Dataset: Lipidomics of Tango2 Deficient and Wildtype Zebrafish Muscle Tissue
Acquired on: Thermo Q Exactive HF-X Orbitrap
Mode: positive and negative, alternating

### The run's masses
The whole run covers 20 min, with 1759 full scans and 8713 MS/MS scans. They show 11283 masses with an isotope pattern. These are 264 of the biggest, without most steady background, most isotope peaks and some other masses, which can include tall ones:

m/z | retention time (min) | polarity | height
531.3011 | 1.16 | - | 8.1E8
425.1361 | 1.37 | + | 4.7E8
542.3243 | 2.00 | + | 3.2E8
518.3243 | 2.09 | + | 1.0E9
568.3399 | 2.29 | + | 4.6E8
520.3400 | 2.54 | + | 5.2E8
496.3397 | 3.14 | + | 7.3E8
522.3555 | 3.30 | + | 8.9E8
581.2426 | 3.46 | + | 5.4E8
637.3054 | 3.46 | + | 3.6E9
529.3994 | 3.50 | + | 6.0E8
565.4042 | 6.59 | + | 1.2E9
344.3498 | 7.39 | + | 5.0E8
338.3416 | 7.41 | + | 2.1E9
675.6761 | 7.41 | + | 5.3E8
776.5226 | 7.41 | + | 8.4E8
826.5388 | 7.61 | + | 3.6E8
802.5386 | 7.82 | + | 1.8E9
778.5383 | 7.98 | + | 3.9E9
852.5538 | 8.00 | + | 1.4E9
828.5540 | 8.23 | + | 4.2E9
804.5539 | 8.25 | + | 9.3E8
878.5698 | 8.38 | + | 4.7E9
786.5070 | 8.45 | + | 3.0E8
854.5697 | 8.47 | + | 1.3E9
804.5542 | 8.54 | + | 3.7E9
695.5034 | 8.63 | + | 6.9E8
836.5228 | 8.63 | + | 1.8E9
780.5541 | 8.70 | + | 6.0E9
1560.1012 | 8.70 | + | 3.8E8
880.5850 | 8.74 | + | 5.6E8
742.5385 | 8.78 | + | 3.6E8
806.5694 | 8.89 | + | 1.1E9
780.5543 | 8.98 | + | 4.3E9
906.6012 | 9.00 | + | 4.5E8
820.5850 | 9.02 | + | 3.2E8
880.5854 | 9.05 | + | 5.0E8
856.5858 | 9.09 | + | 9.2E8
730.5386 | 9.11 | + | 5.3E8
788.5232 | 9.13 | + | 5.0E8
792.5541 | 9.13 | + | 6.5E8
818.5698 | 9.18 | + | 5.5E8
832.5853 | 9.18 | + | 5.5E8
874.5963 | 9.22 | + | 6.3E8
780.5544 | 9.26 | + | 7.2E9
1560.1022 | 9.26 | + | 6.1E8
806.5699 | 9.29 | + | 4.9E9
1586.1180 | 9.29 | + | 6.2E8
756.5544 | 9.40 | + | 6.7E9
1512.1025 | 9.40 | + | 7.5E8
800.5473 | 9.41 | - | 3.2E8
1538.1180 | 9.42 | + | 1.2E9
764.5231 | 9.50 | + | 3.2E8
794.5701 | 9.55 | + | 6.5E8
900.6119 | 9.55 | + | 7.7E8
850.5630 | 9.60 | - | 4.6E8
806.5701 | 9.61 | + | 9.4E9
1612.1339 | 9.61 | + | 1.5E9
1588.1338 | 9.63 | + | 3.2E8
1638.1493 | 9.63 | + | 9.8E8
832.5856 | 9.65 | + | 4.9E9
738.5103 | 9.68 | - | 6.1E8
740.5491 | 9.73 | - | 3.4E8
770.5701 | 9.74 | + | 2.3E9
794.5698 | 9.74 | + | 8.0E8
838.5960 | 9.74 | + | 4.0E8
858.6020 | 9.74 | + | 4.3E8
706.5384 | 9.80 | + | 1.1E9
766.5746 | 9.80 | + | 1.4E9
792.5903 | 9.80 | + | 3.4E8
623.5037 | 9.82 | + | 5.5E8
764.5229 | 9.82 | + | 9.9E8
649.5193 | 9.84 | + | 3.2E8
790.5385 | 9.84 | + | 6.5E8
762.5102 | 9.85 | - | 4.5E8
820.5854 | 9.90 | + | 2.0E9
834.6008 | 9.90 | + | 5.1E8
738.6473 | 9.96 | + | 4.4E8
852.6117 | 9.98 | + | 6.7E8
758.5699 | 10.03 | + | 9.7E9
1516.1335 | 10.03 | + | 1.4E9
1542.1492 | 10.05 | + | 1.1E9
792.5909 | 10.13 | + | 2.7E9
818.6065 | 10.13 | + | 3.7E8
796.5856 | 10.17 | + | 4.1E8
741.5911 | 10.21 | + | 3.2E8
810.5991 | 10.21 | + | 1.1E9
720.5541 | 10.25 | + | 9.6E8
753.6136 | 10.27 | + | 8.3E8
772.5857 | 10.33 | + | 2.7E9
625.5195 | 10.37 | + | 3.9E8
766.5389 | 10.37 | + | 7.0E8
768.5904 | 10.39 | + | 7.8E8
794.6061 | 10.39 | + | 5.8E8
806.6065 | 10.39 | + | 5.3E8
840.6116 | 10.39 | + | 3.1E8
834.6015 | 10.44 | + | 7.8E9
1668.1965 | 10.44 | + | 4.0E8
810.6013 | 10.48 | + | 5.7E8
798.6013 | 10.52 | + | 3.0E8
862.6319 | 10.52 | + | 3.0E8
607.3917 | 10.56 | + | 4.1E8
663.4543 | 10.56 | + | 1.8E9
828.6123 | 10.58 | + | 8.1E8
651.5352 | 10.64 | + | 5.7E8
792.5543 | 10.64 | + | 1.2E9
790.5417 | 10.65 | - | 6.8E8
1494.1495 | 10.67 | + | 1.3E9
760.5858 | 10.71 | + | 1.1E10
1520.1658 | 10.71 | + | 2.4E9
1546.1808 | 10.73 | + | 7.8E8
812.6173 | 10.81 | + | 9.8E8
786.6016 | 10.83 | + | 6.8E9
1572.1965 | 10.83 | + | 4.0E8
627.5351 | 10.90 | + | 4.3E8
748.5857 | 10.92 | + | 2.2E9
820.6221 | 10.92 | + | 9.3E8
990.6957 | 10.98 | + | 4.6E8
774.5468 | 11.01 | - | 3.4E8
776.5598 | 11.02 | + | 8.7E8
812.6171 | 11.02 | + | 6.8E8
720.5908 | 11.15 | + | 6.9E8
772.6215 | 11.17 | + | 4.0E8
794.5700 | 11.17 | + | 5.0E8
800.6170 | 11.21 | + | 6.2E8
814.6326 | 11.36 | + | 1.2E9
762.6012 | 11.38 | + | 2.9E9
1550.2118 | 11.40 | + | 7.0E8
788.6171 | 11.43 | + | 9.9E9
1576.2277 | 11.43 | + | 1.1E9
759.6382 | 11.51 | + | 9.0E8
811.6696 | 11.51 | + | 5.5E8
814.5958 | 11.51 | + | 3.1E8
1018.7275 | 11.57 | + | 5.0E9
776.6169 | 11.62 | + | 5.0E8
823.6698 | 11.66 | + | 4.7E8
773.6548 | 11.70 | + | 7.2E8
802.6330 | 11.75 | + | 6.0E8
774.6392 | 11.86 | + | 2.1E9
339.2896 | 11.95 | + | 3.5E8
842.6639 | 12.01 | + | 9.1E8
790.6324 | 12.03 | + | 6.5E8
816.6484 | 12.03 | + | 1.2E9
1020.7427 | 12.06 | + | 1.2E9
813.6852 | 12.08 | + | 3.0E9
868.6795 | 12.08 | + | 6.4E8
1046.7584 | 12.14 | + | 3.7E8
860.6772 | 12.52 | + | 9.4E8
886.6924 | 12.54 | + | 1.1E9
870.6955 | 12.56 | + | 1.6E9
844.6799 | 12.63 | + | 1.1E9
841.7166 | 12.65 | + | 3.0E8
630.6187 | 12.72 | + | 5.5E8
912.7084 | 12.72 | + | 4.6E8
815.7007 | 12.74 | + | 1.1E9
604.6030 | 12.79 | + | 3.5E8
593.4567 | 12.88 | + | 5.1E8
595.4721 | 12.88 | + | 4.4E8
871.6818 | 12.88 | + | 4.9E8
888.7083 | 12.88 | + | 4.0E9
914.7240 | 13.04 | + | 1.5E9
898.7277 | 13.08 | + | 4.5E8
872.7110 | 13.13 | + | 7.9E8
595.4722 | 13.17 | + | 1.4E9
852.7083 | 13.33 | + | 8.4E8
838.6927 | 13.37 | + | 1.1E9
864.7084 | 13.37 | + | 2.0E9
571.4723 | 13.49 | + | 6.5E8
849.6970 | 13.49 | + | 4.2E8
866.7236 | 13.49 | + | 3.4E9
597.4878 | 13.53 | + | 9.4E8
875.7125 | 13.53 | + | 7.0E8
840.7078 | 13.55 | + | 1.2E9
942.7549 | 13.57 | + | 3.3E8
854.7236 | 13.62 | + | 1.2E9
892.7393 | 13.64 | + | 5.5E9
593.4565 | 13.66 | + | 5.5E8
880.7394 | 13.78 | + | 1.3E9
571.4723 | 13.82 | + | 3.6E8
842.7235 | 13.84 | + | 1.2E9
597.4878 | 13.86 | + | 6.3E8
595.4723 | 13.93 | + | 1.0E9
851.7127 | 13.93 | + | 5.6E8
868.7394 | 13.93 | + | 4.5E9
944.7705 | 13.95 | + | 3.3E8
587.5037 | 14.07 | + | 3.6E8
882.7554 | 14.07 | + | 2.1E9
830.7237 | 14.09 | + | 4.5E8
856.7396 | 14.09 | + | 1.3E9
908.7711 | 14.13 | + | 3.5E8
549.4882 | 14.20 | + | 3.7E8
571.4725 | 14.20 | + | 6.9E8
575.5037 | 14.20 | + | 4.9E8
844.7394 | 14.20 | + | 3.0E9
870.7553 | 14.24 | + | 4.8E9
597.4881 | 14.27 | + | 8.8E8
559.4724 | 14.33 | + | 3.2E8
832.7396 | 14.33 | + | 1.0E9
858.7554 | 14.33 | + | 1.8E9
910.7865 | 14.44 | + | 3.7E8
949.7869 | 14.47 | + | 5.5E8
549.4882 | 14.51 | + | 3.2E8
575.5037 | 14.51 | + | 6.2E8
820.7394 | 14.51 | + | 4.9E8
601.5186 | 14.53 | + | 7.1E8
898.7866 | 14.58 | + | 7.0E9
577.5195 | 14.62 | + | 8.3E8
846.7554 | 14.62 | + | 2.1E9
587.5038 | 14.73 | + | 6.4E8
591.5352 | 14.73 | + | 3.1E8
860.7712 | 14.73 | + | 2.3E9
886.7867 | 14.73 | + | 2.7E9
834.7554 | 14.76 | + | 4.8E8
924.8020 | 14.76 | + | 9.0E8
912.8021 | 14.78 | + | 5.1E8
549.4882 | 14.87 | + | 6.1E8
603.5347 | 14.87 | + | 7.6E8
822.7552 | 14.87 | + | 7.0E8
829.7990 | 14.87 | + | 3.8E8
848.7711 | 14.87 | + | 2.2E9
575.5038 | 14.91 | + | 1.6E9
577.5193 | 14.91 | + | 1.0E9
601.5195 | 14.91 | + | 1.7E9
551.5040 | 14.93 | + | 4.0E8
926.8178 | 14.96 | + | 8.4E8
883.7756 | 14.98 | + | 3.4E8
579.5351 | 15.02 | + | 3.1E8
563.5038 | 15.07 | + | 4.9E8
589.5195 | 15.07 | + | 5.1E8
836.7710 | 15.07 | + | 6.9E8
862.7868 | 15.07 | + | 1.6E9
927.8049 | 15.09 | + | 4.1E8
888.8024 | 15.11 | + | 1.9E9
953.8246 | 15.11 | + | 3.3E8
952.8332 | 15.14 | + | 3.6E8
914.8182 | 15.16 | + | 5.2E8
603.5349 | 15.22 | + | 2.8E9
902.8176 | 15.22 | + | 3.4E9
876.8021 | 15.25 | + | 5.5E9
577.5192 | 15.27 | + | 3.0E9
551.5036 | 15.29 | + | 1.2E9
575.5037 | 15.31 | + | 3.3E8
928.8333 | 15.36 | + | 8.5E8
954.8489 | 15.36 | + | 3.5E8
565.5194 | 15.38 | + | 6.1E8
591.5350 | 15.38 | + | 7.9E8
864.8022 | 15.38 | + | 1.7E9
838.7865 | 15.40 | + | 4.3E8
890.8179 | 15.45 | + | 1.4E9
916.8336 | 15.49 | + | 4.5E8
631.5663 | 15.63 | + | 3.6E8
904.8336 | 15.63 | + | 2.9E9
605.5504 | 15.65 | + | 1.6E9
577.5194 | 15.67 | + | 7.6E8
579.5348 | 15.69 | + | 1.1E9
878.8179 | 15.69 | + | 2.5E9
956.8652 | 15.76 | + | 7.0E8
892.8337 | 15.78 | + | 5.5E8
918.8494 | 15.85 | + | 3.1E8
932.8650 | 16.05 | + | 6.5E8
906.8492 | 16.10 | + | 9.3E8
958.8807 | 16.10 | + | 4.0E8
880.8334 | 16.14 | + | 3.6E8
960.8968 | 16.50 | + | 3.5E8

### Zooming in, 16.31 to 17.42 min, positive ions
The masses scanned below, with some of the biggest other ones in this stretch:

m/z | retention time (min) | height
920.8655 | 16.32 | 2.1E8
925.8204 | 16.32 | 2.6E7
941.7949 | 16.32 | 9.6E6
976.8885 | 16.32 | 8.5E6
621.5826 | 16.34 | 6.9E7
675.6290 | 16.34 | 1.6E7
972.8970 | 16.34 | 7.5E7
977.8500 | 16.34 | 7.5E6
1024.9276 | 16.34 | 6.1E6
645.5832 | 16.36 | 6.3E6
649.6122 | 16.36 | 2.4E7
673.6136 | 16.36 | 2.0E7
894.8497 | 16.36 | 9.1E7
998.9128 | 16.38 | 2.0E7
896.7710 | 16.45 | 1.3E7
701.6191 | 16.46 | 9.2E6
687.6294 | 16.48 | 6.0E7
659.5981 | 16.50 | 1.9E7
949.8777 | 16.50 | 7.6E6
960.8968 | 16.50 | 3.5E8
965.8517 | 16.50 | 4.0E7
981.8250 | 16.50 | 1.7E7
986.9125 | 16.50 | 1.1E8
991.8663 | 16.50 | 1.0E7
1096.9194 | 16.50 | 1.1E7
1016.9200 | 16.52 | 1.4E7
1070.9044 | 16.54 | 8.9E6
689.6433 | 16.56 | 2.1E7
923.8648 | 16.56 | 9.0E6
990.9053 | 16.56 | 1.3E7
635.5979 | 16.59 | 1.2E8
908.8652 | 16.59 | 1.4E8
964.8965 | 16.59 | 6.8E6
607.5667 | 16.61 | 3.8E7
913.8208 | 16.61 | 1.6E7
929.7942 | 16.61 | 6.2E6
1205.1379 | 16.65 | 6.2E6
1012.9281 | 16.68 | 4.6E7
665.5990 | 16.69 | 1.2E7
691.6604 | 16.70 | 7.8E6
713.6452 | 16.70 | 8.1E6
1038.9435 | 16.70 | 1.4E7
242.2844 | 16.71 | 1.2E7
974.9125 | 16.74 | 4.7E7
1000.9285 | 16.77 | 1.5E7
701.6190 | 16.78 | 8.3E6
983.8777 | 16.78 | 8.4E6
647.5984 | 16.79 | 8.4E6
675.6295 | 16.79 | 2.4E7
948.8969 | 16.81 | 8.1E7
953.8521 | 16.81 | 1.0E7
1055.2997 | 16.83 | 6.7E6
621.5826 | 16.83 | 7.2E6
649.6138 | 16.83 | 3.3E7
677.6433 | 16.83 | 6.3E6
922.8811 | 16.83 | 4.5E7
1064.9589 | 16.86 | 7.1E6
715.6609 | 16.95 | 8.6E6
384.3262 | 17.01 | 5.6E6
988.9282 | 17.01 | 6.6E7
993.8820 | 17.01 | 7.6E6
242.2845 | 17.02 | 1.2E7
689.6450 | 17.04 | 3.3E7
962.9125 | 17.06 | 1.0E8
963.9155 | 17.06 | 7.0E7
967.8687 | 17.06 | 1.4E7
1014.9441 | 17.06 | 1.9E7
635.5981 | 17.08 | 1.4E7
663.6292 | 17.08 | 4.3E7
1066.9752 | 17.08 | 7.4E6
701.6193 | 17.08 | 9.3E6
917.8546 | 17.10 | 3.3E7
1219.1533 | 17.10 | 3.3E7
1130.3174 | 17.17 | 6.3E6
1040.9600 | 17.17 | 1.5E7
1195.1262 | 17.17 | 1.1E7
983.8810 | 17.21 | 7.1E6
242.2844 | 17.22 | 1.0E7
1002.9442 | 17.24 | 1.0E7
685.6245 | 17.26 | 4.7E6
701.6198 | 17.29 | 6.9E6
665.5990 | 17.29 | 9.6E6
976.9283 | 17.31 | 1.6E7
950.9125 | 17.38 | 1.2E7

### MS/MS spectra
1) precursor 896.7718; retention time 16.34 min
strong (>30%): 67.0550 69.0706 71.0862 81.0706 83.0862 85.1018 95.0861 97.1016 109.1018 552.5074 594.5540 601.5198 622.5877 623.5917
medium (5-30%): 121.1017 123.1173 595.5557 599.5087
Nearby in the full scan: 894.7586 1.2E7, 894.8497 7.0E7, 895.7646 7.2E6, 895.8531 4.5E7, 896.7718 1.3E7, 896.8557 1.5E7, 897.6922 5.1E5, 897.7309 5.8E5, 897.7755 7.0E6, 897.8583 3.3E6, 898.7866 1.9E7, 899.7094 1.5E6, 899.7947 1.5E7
Ion formula probably C57H102NO6+. The spectrum may be mixed.
Peaks:
m/z 67.0550 C5H7+
m/z 69.0706 C5H9+
m/z 71.0862 C5H11+
m/z 81.0706 C6H9+
m/z 83.0862 C6H11+
m/z 85.1018 C6H13+
m/z 95.0861 C7H11+
m/z 97.1016 C7H13+
m/z 109.1018 C8H13+
m/z 121.1017 C9H13+
m/z 123.1173 C9H15+
m/z 601.5198 C39H69O4+

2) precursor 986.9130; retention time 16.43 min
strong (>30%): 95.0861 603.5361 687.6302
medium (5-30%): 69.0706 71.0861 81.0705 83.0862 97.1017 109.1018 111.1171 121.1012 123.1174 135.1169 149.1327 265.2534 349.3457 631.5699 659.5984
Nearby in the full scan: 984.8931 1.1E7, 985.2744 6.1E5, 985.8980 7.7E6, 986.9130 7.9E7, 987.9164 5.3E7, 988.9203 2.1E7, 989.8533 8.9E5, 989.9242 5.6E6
Lipid: TG 60:3 (C63H116O6, [M+NH4]+).
Peaks:
m/z 69.0706 C5H9+
m/z 71.0861 C5H11+
m/z 81.0705 C6H9+
m/z 83.0862 C6H11+
m/z 95.0861 C7H11+
m/z 97.1017 C7H13+
m/z 109.1018 C8H13+
m/z 111.1171 C8H15+
m/z 121.1012 C9H13+
m/z 123.1174 C9H15+
m/z 135.1169 C10H15+
m/z 149.1327 C11H17+
m/z 265.2534 C18H33O+
m/z 603.5361 C39H71O4+
m/z 631.5699 C41H75O4+
m/z 659.5984 C43H79O4+
m/z 687.6302 C45H83O4+

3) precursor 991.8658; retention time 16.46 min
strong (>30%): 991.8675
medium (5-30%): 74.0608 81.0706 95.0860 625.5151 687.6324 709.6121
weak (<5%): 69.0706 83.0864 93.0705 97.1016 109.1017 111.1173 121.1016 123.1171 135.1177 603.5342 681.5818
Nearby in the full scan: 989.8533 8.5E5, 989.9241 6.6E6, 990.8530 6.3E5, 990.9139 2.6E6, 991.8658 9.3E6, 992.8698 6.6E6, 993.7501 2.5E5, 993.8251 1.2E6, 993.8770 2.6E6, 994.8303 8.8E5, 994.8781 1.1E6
Comes out with scan 2, and together they fit one molecule, C63H116O6, as [M+NH4]+ there and [M+Na]+ here. That would make the ion C63H116NaO6+.
Peaks:
m/z 69.0706 C5H9+
m/z 81.0706 C6H9+
m/z 83.0864 C6H11+
m/z 93.0705 C7H9+
m/z 95.0860 C7H11+
m/z 97.1016 C7H13+
m/z 109.1017 C8H13+
m/z 111.1173 C8H15+
m/z 121.1016 C9H13+
m/z 123.1171 C9H15+
m/z 135.1177 C10H15+
m/z 603.5342 C37H72NaO4+
m/z 687.6324 C45H83O4+
m/z 709.6121 C45H82NaO4+
m/z 991.8675 precursor

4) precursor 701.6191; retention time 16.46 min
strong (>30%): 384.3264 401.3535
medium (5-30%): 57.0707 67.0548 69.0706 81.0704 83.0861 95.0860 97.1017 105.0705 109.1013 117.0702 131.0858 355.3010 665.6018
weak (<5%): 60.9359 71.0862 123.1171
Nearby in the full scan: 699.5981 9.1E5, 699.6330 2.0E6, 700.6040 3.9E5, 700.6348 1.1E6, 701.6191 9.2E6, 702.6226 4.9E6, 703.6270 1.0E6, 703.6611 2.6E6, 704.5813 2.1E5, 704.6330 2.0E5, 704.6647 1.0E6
Ion formula probably C44H81N2O4+.
Possible structures for C44H80N2O4 [M+H]+ (probability):
CCCCCCC(O)CCCCCCCCCCC(=O)NCc1cccc(CNC(=O)CCCCCCCCCCC(O)CCCCCC)c1: 0.32
not listed: 0.68
Peaks:
m/z 57.0707 C4H9+
m/z 67.0548 C5H7+
m/z 69.0706 C5H9+
m/z 71.0862 C5H11+
m/z 81.0704 C6H9+
m/z 83.0861 C6H11+
m/z 95.0860 C7H11+
m/z 97.1017 C7H13+
m/z 105.0705 C8H9+
m/z 109.1013 C8H13+
m/z 117.0702 C9H9+
m/z 123.1171 C9H15+
m/z 131.0858 C10H11+
m/z 355.3010 C25H39O+
m/z 384.3264 C26H42NO+
m/z 401.3535 C26H45N2O+
m/z 665.6018 C44H77N2O2+ loss of 2 H2O

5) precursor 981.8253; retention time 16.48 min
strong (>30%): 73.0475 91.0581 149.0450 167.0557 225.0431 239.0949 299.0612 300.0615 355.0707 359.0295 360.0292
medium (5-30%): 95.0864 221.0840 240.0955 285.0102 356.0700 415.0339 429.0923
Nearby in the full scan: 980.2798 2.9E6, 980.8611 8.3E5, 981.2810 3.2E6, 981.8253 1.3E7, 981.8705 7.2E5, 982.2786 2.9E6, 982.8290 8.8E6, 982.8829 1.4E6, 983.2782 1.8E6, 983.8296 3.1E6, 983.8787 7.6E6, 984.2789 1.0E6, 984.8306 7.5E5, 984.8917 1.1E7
By mass alone: 95.0864 C7H11+.

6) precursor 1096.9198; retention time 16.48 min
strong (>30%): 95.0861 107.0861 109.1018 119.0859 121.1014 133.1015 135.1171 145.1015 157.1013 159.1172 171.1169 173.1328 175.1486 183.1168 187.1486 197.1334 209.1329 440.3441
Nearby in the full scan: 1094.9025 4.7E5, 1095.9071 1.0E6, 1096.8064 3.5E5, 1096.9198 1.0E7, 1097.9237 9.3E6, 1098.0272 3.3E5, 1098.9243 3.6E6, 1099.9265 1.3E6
By mass alone: 173.1328 C13H17+, 171.1169 C13H15+, 159.1172 C12H15+, 157.1013 C12H13+, 145.1015 C11H13+, 135.1171 C10H15+, 133.1015 C10H13+, 121.1014 C9H13+, 119.0859 C9H11+, 109.1018 C8H13+, 107.0861 C8H11+, 95.0861 C7H11+.

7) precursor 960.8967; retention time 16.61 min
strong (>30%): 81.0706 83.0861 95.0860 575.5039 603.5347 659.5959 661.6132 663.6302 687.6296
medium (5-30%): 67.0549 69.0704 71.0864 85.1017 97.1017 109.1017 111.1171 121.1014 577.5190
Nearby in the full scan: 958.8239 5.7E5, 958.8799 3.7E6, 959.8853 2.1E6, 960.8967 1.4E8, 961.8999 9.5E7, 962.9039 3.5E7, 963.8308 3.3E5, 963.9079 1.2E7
[M+NH4]+ of TG 58:2, C61H114O6 (rule-based lipid annotation).
Peaks:
m/z 67.0549 C5H7+
m/z 69.0704 C5H9+
m/z 71.0864 C5H11+
m/z 81.0706 C6H9+
m/z 83.0861 C6H11+
m/z 85.1017 C6H13+
m/z 95.0860 C7H11+
m/z 97.1017 C7H13+
m/z 109.1017 C8H13+
m/z 111.1171 C8H15+
m/z 121.1014 C9H13+
m/z 575.5039 C37H67O4+
m/z 577.5190 C37H69O4+
m/z 603.5347 C39H71O4+
m/z 661.6132 C43H81O4+
m/z 663.6302 C43H83O4+
m/z 687.6296 C45H83O4+

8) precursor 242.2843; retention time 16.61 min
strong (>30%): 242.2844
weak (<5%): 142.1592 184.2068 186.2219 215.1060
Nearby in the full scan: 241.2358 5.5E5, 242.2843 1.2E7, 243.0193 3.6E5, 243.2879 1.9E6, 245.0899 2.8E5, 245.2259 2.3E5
[M]+ of C16H36N; a weak lead is Tetrabutylammonium, CCCC[N+](CCCC)(CCCC)CCCC or something close to it. Class: Organonitrogen compounds.
Possible structures for C16H36N [M]+ (probability):
Tetrabutylammonium, CCCC[N+](CCCC)(CCCC)CCCC: 0.37
not listed: 0.63
Peaks:
m/z 142.1592 C9H20N+
m/z 184.2068 C12H26N+ loss of C4H10
m/z 186.2219 C12H28N+ loss of C4H8
m/z 242.2844 precursor

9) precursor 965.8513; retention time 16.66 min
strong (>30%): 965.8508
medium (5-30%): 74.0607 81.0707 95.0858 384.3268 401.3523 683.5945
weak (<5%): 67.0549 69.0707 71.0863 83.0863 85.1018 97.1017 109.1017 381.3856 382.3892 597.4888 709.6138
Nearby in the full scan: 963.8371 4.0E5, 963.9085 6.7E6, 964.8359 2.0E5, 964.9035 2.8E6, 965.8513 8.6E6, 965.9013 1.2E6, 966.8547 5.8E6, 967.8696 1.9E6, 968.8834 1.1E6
Comes out with scan 7, and the two masses fit one molecule, C61H114O6, as [M+NH4]+ there and [M+Na]+ here. So this ion is probably C61H114NaO6+.

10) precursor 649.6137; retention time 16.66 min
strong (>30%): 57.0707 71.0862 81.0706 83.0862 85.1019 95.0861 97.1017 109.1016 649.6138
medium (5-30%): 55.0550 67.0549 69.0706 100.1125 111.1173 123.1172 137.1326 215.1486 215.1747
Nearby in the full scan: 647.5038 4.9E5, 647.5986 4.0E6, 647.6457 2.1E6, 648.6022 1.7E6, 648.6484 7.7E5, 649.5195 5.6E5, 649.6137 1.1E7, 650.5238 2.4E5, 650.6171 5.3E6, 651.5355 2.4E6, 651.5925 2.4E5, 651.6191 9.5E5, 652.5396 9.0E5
Ion formula probably C42H81O4+.
Peaks:
m/z 55.0550 C4H7+
m/z 57.0707 C4H9+
m/z 67.0549 C5H7+
m/z 69.0706 C5H9+
m/z 71.0862 C5H11+
m/z 81.0706 C6H9+
m/z 83.0862 C6H11+
m/z 85.1019 C6H13+
m/z 95.0861 C7H11+
m/z 97.1017 C7H13+
m/z 109.1016 C8H13+
m/z 111.1173 C8H15+
m/z 123.1172 C9H15+
m/z 137.1326 C10H17+
m/z 649.6138 precursor

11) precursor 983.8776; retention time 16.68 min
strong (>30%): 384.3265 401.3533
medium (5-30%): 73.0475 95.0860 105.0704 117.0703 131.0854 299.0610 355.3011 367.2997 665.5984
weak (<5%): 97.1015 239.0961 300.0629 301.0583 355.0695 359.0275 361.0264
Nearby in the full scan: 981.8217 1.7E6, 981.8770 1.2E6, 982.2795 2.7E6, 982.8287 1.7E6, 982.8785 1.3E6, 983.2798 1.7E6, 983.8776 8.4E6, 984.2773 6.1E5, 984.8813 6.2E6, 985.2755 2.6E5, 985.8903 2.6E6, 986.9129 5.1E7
By mass alone: 131.0854 C10H11+, 117.0703 C9H9+, 105.0704 C8H9+, 95.0860 C7H11+.

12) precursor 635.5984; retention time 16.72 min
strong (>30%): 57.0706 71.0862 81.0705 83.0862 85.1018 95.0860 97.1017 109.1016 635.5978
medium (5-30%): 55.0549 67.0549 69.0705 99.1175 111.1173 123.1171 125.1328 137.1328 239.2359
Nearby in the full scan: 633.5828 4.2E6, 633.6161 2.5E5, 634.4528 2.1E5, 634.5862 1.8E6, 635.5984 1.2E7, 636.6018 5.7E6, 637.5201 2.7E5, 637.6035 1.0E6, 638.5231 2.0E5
Ion formula probably C41H79O4+. Class: Glycerolipids.
Peaks:
m/z 55.0549 C4H7+
m/z 57.0706 C4H9+
m/z 67.0549 C5H7+
m/z 69.0705 C5H9+
m/z 71.0862 C5H11+
m/z 81.0705 C6H9+
m/z 83.0862 C6H11+
m/z 85.1018 C6H13+
m/z 95.0860 C7H11+
m/z 97.1017 C7H13+
m/z 99.1175 C7H15+
m/z 109.1016 C8H13+
m/z 111.1173 C8H15+
m/z 123.1171 C9H15+
m/z 125.1328 C9H17+
m/z 137.1328 C10H17+
m/z 635.5978 precursor

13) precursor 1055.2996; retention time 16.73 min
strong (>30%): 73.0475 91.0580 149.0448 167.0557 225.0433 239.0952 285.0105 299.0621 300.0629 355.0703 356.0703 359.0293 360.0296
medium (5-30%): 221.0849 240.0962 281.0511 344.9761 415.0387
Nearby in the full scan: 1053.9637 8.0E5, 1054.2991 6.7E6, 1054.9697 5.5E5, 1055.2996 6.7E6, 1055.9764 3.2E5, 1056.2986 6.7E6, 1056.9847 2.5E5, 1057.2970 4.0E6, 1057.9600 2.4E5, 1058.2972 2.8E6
Unassigned.

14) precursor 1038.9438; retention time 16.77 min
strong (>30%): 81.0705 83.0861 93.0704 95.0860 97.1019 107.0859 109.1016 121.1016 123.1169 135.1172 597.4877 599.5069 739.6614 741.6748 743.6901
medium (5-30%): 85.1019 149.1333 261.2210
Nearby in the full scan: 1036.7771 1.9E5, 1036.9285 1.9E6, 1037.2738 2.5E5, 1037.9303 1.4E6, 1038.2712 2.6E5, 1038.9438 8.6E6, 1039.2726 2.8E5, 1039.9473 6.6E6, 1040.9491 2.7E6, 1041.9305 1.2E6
Composition C67H124NO6+; not identified further. Class: Glycerolipids.
Peaks:
m/z 81.0705 C6H9+
m/z 83.0861 C6H11+
m/z 85.1019 C6H13+
m/z 93.0704 C7H9+
m/z 95.0860 C7H11+
m/z 97.1019 C7H13+
m/z 107.0859 C8H11+
m/z 109.1016 C8H13+
m/z 121.1016 C9H13+
m/z 123.1169 C9H15+
m/z 135.1172 C10H15+
m/z 149.1333 C11H17+
m/z 597.4877 C39H65O4+
m/z 599.5069 C39H67O4+
m/z 739.6614 C49H87O4+

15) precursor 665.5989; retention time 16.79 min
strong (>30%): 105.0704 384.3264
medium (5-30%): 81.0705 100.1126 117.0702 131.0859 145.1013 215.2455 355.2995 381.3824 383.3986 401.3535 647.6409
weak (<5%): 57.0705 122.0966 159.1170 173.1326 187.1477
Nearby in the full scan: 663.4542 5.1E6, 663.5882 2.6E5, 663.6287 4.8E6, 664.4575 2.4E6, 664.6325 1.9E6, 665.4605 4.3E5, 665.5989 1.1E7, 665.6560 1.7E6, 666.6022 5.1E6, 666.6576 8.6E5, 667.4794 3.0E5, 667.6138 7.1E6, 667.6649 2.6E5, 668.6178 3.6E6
Ion formula probably C44H77N2O2+.
Possible structures for C44H76N2O2 [M+H]+ (probability):
CCCCCCCCC=CCCCCCCCC(=O)NCc1cccc(CNC(=O)CCCCCCCC=CCCCCCCCC)c1: 0.08
CCCCCCCCC=CCCCCCCCC(=O)NCc1ccc(CNC(=O)CCCCCCCC=CCCCCCCCC)cc1: 0.05
not listed: 0.87
Peaks:
m/z 57.0705 C4H9+
m/z 81.0705 C6H9+
m/z 100.1126 C6H14N+
m/z 105.0704 C8H9+
m/z 117.0702 C9H9+
m/z 122.0966 C8H12N+
m/z 131.0859 C10H11+
m/z 145.1013 C11H13+
m/z 159.1170 C12H15+
m/z 173.1326 C13H17+
m/z 355.2995 C25H39O+
m/z 384.3264 C26H42NO+
m/z 401.3535 C26H45N2O+

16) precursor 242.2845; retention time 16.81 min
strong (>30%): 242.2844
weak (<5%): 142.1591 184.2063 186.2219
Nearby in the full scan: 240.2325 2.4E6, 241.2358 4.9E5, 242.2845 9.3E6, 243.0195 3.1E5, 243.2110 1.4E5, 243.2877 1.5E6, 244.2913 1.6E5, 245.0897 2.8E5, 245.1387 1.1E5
[M]+ of C16H36N; probably Tetrabutylammonium, CCCC[N+](CCCC)(CCCC)CCCC or a near isomer. Class: Organonitrogen compounds.
Possible structures for C16H36N [M]+ (probability):
Tetrabutylammonium, CCCC[N+](CCCC)(CCCC)CCCC: 0.48
not listed: 0.52
Peaks:
m/z 142.1591 C9H20N+
m/z 184.2063 C12H26N+ loss of C4H10
m/z 186.2219 C12H28N+ loss of C4H8
m/z 242.2844 precursor

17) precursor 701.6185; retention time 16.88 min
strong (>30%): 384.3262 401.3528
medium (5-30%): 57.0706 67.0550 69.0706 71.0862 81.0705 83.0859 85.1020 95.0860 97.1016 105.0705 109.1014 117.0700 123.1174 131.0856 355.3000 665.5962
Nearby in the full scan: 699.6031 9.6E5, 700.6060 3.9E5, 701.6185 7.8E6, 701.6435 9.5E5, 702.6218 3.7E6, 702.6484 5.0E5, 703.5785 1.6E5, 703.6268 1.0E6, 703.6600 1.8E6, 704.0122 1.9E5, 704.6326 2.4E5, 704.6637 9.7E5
By mass alone: 131.0856 C10H11+, 123.1174 C9H15+, 117.0700 C9H9+, 109.1014 C8H13+, 105.0705 C8H9+, 97.1016 C7H13+, 95.0860 C7H11+, 85.1020 C6H13+, 83.0859 C6H11+, 81.0705 C6H9+, 71.0862 C5H11+, 69.0706 C5H9+, 67.0550 C5H7+, 57.0706 C4H9+. Candidate ion formulas, none certain: C44H81N2O4+, score 0.39.

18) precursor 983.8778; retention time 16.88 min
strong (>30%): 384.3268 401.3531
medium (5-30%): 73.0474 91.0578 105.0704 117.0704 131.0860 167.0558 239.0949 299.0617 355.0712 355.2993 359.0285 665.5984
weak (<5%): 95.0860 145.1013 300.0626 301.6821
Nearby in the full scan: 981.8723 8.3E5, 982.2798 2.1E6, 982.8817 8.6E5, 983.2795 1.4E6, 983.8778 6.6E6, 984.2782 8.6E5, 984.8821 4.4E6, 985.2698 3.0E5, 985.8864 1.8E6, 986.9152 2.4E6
By mass alone: 131.0860 C10H11+, 117.0704 C9H9+, 105.0704 C8H9+.

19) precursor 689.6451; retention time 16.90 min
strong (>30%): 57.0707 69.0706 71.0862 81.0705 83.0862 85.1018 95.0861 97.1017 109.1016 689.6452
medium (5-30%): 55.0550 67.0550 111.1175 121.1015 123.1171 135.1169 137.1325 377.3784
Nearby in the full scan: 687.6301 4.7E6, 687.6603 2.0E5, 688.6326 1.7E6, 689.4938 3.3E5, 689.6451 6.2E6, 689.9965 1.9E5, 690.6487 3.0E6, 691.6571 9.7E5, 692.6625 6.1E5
Ion formula probably C45H85O4+.
Peaks:
m/z 55.0550 C4H7+
m/z 57.0707 C4H9+
m/z 67.0550 C5H7+
m/z 69.0706 C5H9+
m/z 71.0862 C5H11+
m/z 81.0705 C6H9+
m/z 83.0862 C6H11+
m/z 85.1018 C6H13+
m/z 95.0861 C7H11+
m/z 97.1017 C7H13+
m/z 109.1016 C8H13+
m/z 111.1175 C8H15+
m/z 121.1015 C9H13+
m/z 123.1171 C9H15+
m/z 135.1169 C10H15+
m/z 137.1325 C10H17+
m/z 377.3784 C26H49O+
m/z 689.6452 precursor

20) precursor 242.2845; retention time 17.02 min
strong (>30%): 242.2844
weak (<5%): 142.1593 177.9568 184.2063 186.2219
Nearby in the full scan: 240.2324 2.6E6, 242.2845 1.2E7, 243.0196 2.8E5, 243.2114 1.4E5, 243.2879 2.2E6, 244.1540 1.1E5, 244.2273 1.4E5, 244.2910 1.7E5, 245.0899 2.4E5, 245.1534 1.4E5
[M]+ of C16H36N; probably Tetrabutylammonium, CCCC[N+](CCCC)(CCCC)CCCC or a near isomer. Class: Organonitrogen compounds.
Possible structures for C16H36N [M]+ (probability):
Tetrabutylammonium, CCCC[N+](CCCC)(CCCC)CCCC: 0.48
not listed: 0.52
Peaks:
m/z 142.1593 C9H20N+
m/z 184.2063 C12H26N+ loss of C4H10
m/z 186.2219 C12H28N+ loss of C4H8
m/z 242.2844 precursor

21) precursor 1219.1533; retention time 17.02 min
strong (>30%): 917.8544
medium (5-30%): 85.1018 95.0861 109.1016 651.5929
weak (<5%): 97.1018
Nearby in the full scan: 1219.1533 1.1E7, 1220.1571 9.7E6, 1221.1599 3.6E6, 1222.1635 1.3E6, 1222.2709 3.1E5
Ion formula probably C77H152NO8+.
Possible structures for C77H148O8 [M+NH4]+ (probability):
CCCCCCCCCCCCCCCCCC(=O)OCC(COC(=O)CCCCCCCCCCCCCCCCC)(COC(=O)CCCCCCCCCCCCCCCCC)COC(=O)CCCCCCCCCCCCCCCCC: 0.38
CC(C)CCCCCCCCCCCCCCC(=O)OCC(COC(=O)CCCCCCCCCCCCCCC(C)C)(COC(=O)CCCCCCCCCCCCCCC(C)C)COC(=O)CCCCCCCCCCCCCCC(C)C: 0.10
CCCCCCCCCCCCCCCC(C)C(=O)OCC(COC(=O)C(C)CCCCCCCCCCCCCCC)(COC(=O)C(C)CCCCCCCCCCCCCCC)COC(=O)C(C)CCCCCCCCCCCCCCC: 0.03
not listed: 0.49
Peaks:
m/z 85.1018 C6H13+
m/z 95.0861 C7H11+
m/z 97.1018 C7H13+
m/z 109.1016 C8H13+
m/z 917.8544 C59H113O6+

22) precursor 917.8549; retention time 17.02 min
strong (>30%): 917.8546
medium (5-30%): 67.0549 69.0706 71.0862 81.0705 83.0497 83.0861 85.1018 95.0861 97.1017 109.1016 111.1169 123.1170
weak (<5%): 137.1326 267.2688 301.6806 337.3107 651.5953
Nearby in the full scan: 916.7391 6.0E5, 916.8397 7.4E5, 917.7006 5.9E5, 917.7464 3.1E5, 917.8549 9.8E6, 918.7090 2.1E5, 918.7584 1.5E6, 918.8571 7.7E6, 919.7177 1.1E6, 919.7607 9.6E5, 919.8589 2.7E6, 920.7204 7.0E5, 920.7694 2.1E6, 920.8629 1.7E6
Appears at about the same time as scan 21, whose fragments include this mass, so it may be a piece broken off in the ion source. From this scan alone: Ion formula probably C59H113O6+.
Peaks:
m/z 67.0549 C5H7+
m/z 69.0706 C5H9+
m/z 71.0862 C5H11+
m/z 81.0705 C6H9+
m/z 83.0497 C5H7O+
m/z 83.0861 C6H11+
m/z 85.1018 C6H13+
m/z 95.0861 C7H11+
m/z 97.1017 C7H13+
m/z 109.1016 C8H13+
m/z 111.1169 C8H15+
m/z 123.1170 C9H15+
m/z 137.1326 C10H17+
m/z 267.2688 C18H35O+
m/z 337.3107 C22H41O2+
m/z 651.5953 C41H79O5+
m/z 917.8546 precursor

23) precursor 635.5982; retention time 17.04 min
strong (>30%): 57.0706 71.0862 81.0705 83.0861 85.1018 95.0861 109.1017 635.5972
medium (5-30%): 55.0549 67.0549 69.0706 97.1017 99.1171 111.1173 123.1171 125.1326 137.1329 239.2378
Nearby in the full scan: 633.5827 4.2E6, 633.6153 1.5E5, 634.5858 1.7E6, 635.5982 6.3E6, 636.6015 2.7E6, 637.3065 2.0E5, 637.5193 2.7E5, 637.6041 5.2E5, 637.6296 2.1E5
Ion formula probably C41H79O4+. Class: Glycerolipids.
Peaks:
m/z 55.0549 C4H7+
m/z 57.0706 C4H9+
m/z 67.0549 C5H7+
m/z 69.0706 C5H9+
m/z 71.0862 C5H11+
m/z 81.0705 C6H9+
m/z 83.0861 C6H11+
m/z 85.1018 C6H13+
m/z 95.0861 C7H11+
m/z 97.1017 C7H13+
m/z 99.1171 C7H15+
m/z 109.1017 C8H13+
m/z 111.1173 C8H15+
m/z 123.1171 C9H15+
m/z 125.1326 C9H17+
m/z 137.1329 C10H17+
m/z 239.2378 C16H31O+
m/z 635.5972 precursor

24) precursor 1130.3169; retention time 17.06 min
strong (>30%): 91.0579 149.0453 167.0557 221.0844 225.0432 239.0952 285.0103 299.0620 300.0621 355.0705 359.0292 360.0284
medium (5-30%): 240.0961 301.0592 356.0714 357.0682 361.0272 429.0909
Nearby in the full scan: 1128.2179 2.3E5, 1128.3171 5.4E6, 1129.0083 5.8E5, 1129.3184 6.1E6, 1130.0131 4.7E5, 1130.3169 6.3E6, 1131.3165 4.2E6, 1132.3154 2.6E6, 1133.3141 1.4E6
By mass alone: 149.0453 C5H9O5+.

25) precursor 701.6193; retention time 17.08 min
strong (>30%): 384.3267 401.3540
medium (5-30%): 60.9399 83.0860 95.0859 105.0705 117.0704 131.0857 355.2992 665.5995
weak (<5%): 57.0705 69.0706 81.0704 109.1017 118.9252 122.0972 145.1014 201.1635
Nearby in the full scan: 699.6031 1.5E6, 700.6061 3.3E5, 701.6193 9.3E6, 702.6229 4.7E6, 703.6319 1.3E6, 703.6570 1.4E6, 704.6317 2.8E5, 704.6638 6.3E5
Ion formula probably C44H81N2O4+. Class: Fatty Acyls.
Possible structures for C44H80N2O4 [M+H]+ (probability):
CCCCCCC(O)CCCCCCCCCCC(=O)NCc1cccc(CNC(=O)CCCCCCCCCCC(O)CCCCCC)c1: 0.33
not listed: 0.67
Peaks:
m/z 57.0705 C4H9+
m/z 69.0706 C5H9+
m/z 81.0704 C6H9+
m/z 83.0860 C6H11+
m/z 95.0859 C7H11+
m/z 105.0705 C8H9+
m/z 117.0704 C9H9+
m/z 122.0972 C8H12N+
m/z 131.0857 C10H11+
m/z 384.3267 C26H42NO+
m/z 401.3540 C26H45N2O+
m/z 665.5995 C44H77N2O2+ loss of 2 H2O

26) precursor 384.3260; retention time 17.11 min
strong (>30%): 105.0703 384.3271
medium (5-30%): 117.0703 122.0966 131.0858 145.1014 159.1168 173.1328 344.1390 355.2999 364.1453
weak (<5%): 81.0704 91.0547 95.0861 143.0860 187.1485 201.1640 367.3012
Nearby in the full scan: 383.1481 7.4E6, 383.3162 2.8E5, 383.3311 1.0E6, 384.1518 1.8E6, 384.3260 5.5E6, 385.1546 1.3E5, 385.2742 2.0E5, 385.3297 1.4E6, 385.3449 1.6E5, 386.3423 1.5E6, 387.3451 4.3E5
Ion formula probably C26H42NO+.
Peaks:
m/z 81.0704 C6H9+
m/z 91.0547 C7H7+
m/z 95.0861 C7H11+
m/z 105.0703 C8H9+
m/z 117.0703 C9H9+
m/z 122.0966 C8H12N+
m/z 131.0858 C10H11+
m/z 143.0860 C11H11+
m/z 145.1014 C11H13+
m/z 159.1168 C12H15+
m/z 173.1328 C13H17+
m/z 187.1485 C14H19+
m/z 201.1640 C15H21+
m/z 355.2999 C25H39O+ loss of CH3N
m/z 367.3012 C26H39O+ loss of NH3
m/z 384.3271 precursor

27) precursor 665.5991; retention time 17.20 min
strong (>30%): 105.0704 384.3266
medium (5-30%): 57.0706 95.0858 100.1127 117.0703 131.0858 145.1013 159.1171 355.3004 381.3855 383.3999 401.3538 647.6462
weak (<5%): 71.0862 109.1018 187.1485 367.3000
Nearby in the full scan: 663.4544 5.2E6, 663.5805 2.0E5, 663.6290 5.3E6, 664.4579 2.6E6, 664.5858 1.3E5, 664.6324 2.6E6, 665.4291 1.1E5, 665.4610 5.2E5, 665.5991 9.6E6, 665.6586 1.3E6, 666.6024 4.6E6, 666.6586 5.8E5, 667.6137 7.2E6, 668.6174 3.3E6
Ion formula probably C44H77N2O2+.
Possible structures for C44H76N2O2 [M+H]+ (probability):
CCCCCCCCC=CCCCCCCCC(=O)NCc1cccc(CNC(=O)CCCCCCCC=CCCCCCCCC)c1: 0.08
CCCCCCCCC=CCCCCCCCC(=O)NCc1ccc(CNC(=O)CCCCCCCC=CCCCCCCCC)cc1: 0.05
not listed: 0.87
Peaks:
m/z 57.0706 C4H9+
m/z 71.0862 C5H11+
m/z 95.0858 C7H11+
m/z 100.1127 C6H14N+
m/z 105.0704 C8H9+
m/z 109.1018 C8H13+
m/z 117.0703 C9H9+
m/z 131.0858 C10H11+
m/z 145.1013 C11H13+
m/z 159.1171 C12H15+
m/z 187.1485 C14H19+
m/z 355.3004 C25H39O+
m/z 367.3000 C26H39O+
m/z 381.3855 C24H49N2O+
m/z 383.3999 C24H51N2O+
m/z 384.3266 C26H42NO+
m/z 401.3538 C26H45N2O+

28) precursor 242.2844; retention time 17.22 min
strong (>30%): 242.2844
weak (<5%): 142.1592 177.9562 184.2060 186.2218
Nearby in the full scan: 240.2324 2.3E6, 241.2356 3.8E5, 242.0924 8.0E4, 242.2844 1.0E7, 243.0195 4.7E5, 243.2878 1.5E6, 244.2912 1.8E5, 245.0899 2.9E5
[M]+ of C16H36N; probably Tetrabutylammonium, CCCC[N+](CCCC)(CCCC)CCCC or a near isomer. Class: Organonitrogen compounds.
Possible structures for C16H36N [M]+ (probability):
Tetrabutylammonium, CCCC[N+](CCCC)(CCCC)CCCC: 0.48
not listed: 0.52
Peaks:
m/z 142.1592 C9H20N+
m/z 184.2060 C12H26N+ loss of C4H10
m/z 186.2218 C12H28N+ loss of C4H8
m/z 242.2844 precursor

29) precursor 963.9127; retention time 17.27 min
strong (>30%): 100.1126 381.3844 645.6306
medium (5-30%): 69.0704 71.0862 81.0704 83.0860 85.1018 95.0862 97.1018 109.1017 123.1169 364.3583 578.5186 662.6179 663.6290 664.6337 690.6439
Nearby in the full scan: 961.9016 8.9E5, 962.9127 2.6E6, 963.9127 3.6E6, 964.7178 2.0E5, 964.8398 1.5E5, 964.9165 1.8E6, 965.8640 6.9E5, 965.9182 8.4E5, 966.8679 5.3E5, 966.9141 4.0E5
Composition C61H120NO6+; not identified further. What was isolated is the M+1 isotope of that ion.

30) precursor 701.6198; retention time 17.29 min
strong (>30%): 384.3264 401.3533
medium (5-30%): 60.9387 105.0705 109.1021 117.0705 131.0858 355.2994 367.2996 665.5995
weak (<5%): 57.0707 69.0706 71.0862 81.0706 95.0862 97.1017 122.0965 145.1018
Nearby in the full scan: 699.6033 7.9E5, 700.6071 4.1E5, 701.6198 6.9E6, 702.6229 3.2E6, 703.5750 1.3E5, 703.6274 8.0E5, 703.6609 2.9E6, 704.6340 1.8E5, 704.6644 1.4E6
Ion formula probably C44H81N2O4+. Class: Fatty Acyls.
Possible structures for C44H80N2O4 [M+H]+ (probability):
CCCCCCC(O)CCCCCCCCCCC(=O)NCc1cccc(CNC(=O)CCCCCCCCCCC(O)CCCCCC)c1: 0.32
not listed: 0.68
Peaks:
m/z 57.0707 C4H9+
m/z 69.0706 C5H9+
m/z 95.0862 C7H11+
m/z 105.0705 C8H9+
m/z 109.1021 C8H13+
m/z 117.0705 C9H9+
m/z 131.0858 C10H11+
m/z 145.1018 C11H13+
m/z 367.2996 C26H39O+
m/z 384.3264 C26H42NO+
m/z 401.3533 C26H45N2O+
m/z 665.5995 C44H77N2O2+ loss of 2 H2O

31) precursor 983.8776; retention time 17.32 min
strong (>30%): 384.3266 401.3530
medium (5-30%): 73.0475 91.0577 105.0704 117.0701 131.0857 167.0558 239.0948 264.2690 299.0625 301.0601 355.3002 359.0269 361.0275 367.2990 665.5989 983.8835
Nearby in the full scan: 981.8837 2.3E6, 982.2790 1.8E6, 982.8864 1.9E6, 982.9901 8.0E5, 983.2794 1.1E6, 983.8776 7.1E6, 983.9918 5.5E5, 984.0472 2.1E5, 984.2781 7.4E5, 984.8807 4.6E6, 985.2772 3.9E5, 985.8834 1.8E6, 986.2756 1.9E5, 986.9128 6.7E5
By mass alone: 131.0857 C10H11+, 117.0701 C9H9+, 105.0704 C8H9+.

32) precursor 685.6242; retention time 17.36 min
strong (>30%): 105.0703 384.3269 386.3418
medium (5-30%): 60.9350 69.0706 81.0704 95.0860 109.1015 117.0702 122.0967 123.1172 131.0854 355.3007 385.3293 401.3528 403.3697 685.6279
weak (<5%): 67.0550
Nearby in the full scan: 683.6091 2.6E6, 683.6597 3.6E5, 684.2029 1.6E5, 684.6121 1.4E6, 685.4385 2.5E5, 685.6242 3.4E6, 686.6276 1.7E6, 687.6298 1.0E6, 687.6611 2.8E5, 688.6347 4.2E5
Ion formula probably C44H81N2O3+.
Possible structures for C44H80N2O3 [M+H]+ (probability):
CCCCCCCCCCCCCCCCCC(=O)NCc1cccc(CNC(=O)CCCCCCCCCCC(O)CCCCCC)c1: 0.15
CCCCCCCCCCCCCCCCCC(=O)NCc1ccc(CNC(=O)CCCCCCCCCCC(O)CCCCCC)cc1 (in silico): 0.04
not listed: 0.81
Peaks:
m/z 67.0550 C5H7+
m/z 69.0706 C5H9+
m/z 81.0704 C6H9+
m/z 95.0860 C7H11+
m/z 105.0703 C8H9+
m/z 109.1015 C8H13+
m/z 117.0702 C9H9+
m/z 122.0967 C8H12N+
m/z 123.1172 C9H15+
m/z 131.0854 C10H11+
m/z 355.3007 C25H39O+
m/z 384.3269 C26H42NO+
m/z 386.3418 C26H44NO+
m/z 401.3528 C26H45N2O+
m/z 403.3697 C26H47N2O+
m/z 685.6279 precursor

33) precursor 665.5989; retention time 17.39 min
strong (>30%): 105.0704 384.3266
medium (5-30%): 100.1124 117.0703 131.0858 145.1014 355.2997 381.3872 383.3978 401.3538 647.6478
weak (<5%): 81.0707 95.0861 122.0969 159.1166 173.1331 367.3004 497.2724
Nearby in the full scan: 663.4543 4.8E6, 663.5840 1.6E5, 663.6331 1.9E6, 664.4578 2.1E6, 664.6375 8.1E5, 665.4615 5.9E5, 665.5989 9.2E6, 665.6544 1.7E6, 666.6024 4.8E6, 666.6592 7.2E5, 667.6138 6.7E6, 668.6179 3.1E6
Ion formula probably C44H77N2O2+.
Possible structures for C44H76N2O2 [M+H]+ (probability):
CCCCCCCCC=CCCCCCCCC(=O)NCc1cccc(CNC(=O)CCCCCCCC=CCCCCCCCC)c1: 0.08
CCCCCCCCC=CCCCCCCCC(=O)NCc1ccc(CNC(=O)CCCCCCCC=CCCCCCCCC)cc1: 0.05
not listed: 0.87
Peaks:
m/z 95.0861 C7H11+
m/z 100.1124 C6H14N+
m/z 105.0704 C8H9+
m/z 117.0703 C9H9+
m/z 131.0858 C10H11+
m/z 145.1014 C11H13+
m/z 159.1166 C12H15+
m/z 173.1331 C13H17+
m/z 355.2997 C25H39O+
m/z 367.3004 C26H39O+
m/z 384.3266 C26H42NO+
m/z 401.3538 C26H45N2O+

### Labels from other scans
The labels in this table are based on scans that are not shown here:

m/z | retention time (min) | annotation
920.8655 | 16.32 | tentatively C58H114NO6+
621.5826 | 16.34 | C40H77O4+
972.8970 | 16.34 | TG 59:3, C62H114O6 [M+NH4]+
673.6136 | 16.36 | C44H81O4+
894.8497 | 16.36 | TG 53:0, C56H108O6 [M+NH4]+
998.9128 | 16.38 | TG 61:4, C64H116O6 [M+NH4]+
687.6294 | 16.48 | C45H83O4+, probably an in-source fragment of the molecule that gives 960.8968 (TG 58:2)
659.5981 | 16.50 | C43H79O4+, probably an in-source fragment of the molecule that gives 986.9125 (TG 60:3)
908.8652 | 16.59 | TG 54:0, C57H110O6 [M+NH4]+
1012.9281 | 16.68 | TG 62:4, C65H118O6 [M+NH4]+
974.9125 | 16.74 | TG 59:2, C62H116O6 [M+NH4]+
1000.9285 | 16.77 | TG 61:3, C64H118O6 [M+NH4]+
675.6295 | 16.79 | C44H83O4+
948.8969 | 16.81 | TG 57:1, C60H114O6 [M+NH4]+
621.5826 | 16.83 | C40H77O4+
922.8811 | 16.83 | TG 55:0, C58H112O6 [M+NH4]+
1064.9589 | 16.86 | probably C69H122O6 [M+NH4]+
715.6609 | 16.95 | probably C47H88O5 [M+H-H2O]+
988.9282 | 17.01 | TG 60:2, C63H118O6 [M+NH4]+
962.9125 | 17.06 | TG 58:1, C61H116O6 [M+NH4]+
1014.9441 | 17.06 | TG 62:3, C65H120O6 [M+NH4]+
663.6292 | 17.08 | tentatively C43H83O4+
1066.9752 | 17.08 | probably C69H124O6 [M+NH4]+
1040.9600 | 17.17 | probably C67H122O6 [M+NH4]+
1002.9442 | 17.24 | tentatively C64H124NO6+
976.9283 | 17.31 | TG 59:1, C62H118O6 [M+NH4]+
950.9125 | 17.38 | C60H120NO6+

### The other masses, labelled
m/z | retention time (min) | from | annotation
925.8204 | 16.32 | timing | probably [M+Na]+ of the molecule that gives 920.8655 (tentatively C58H110O6)
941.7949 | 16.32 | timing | probably [M+K]+ of the molecule that gives 920.8655 (tentatively C58H110O6)
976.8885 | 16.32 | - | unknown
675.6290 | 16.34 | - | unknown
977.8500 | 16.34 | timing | probably [M+Na]+ of the molecule that gives 972.8970 (TG 59:3)
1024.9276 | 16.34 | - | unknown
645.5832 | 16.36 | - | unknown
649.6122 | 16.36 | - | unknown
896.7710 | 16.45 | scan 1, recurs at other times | tentatively C57H102NO6+ (the spectrum may be mixed) (perhaps background, or a peak's tail)
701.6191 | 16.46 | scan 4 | tentatively C44H81N2O4+
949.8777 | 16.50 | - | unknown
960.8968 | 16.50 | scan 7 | TG 58:2, C61H114O6 [M+NH4]+
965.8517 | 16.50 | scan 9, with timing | probably [M+Na]+ of the molecule that gives 960.8968 (TG 58:2)
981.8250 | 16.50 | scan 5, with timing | probably [M+K]+ of the molecule that gives 960.8968 (TG 58:2)
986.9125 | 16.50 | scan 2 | TG 60:3, C63H116O6 [M+NH4]+
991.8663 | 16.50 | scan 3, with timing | probably [M+Na]+ of the molecule that gives 986.9125 (TG 60:3)
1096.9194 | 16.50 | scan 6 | unknown
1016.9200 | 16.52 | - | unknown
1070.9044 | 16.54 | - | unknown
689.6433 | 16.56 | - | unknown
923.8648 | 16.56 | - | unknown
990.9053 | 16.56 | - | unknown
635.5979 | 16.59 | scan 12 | tentatively C41H79O4+
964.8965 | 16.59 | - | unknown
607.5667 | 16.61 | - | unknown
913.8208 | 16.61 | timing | probably [M+Na]+ of the molecule that gives 908.8652 (TG 54:0)
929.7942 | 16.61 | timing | probably [M+K]+ of the molecule that gives 908.8652 (TG 54:0)
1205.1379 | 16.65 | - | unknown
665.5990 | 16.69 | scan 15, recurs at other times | tentatively C44H77N2O2+ (perhaps background, or a peak's tail)
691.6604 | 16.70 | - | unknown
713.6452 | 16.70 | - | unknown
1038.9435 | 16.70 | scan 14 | C67H124NO6+
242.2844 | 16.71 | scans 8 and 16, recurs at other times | likely Tetrabutylammonium or an isomer, C16H36N [M]+, usually a lab contaminant (perhaps background, or a peak's tail)
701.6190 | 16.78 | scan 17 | unknown
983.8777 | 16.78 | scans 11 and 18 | unknown
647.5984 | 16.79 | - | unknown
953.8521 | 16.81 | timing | probably [M+Na]+ of the molecule that gives 948.8969 (TG 57:1)
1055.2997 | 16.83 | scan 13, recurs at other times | unknown (perhaps background, or a peak's tail)
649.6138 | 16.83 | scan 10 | tentatively C42H81O4+
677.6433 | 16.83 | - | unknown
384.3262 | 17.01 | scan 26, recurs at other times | tentatively C26H42NO+ (perhaps background, or a peak's tail)
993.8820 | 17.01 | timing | probably [M+Na]+ of the molecule that gives 988.9282 (TG 60:2)
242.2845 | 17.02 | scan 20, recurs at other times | likely Tetrabutylammonium or an isomer, C16H36N [M]+, usually a lab contaminant (perhaps background, or a peak's tail)
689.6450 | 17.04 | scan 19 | tentatively C45H85O4+
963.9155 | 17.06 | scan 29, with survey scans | probably an isotope peak of 962.9125
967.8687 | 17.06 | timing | probably [M+Na]+ of the molecule that gives 962.9125 (TG 58:1)
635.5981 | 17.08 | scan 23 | tentatively C41H79O4+
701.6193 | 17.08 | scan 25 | tentatively C44H81N2O4+
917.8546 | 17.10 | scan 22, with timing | C59H113O6+, probably an in-source fragment of the molecule that gives 1219.1533 (tentatively C77H152NO8+)
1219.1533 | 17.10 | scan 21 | tentatively C77H152NO8+
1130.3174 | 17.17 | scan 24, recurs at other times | unknown (perhaps background, or a peak's tail)
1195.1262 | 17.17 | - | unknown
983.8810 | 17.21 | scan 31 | unknown
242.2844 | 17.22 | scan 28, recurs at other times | likely Tetrabutylammonium or an isomer, C16H36N [M]+, usually a lab contaminant (perhaps background, or a peak's tail)
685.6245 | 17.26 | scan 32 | tentatively C44H81N2O3+
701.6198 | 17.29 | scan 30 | tentatively C44H81N2O4+
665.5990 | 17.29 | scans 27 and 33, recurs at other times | tentatively C44H77N2O2+ (perhaps background, or a peak's tail)

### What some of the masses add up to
- At 16.32 min, 3 masses probably come from one molecule, C58H110O6: 920.8655 [M+NH4]+, 925.8204 [M+Na]+ and 941.7949 [M+K]+.
- At 16.34 min, 2 masses probably come from one molecule, TG 59:3 (C62H114O6): 972.8970 [M+NH4]+ and 977.8500 [M+Na]+.
- At 16.50 min, 4 masses probably come from one molecule, TG 58:2 (C61H114O6): 960.8968 [M+NH4]+, 965.8517 [M+Na]+, 981.8250 [M+K]+ and 687.6294 fragment.
- At 16.50 min, 3 masses probably come from one molecule, TG 60:3 (C63H116O6): 986.9125 [M+NH4]+, 991.8663 [M+Na]+ and 659.5981 fragment.
- At 16.59 min, 3 masses probably come from one molecule, TG 54:0 (C57H110O6): 908.8652 [M+NH4]+, 913.8208 [M+Na]+ and 929.7942 [M+K]+.
- At 16.81 min, 2 masses probably come from one molecule, TG 57:1 (C60H114O6): 948.8969 [M+NH4]+ and 953.8521 [M+Na]+.
- At 17.01 min, 2 masses probably come from one molecule, TG 60:2 (C63H118O6): 988.9282 [M+NH4]+ and 993.8820 [M+Na]+.
- At 17.06 min, 2 masses probably come from one molecule, TG 58:1 (C61H116O6): 962.9125 [M+NH4]+ and 967.8687 [M+Na]+.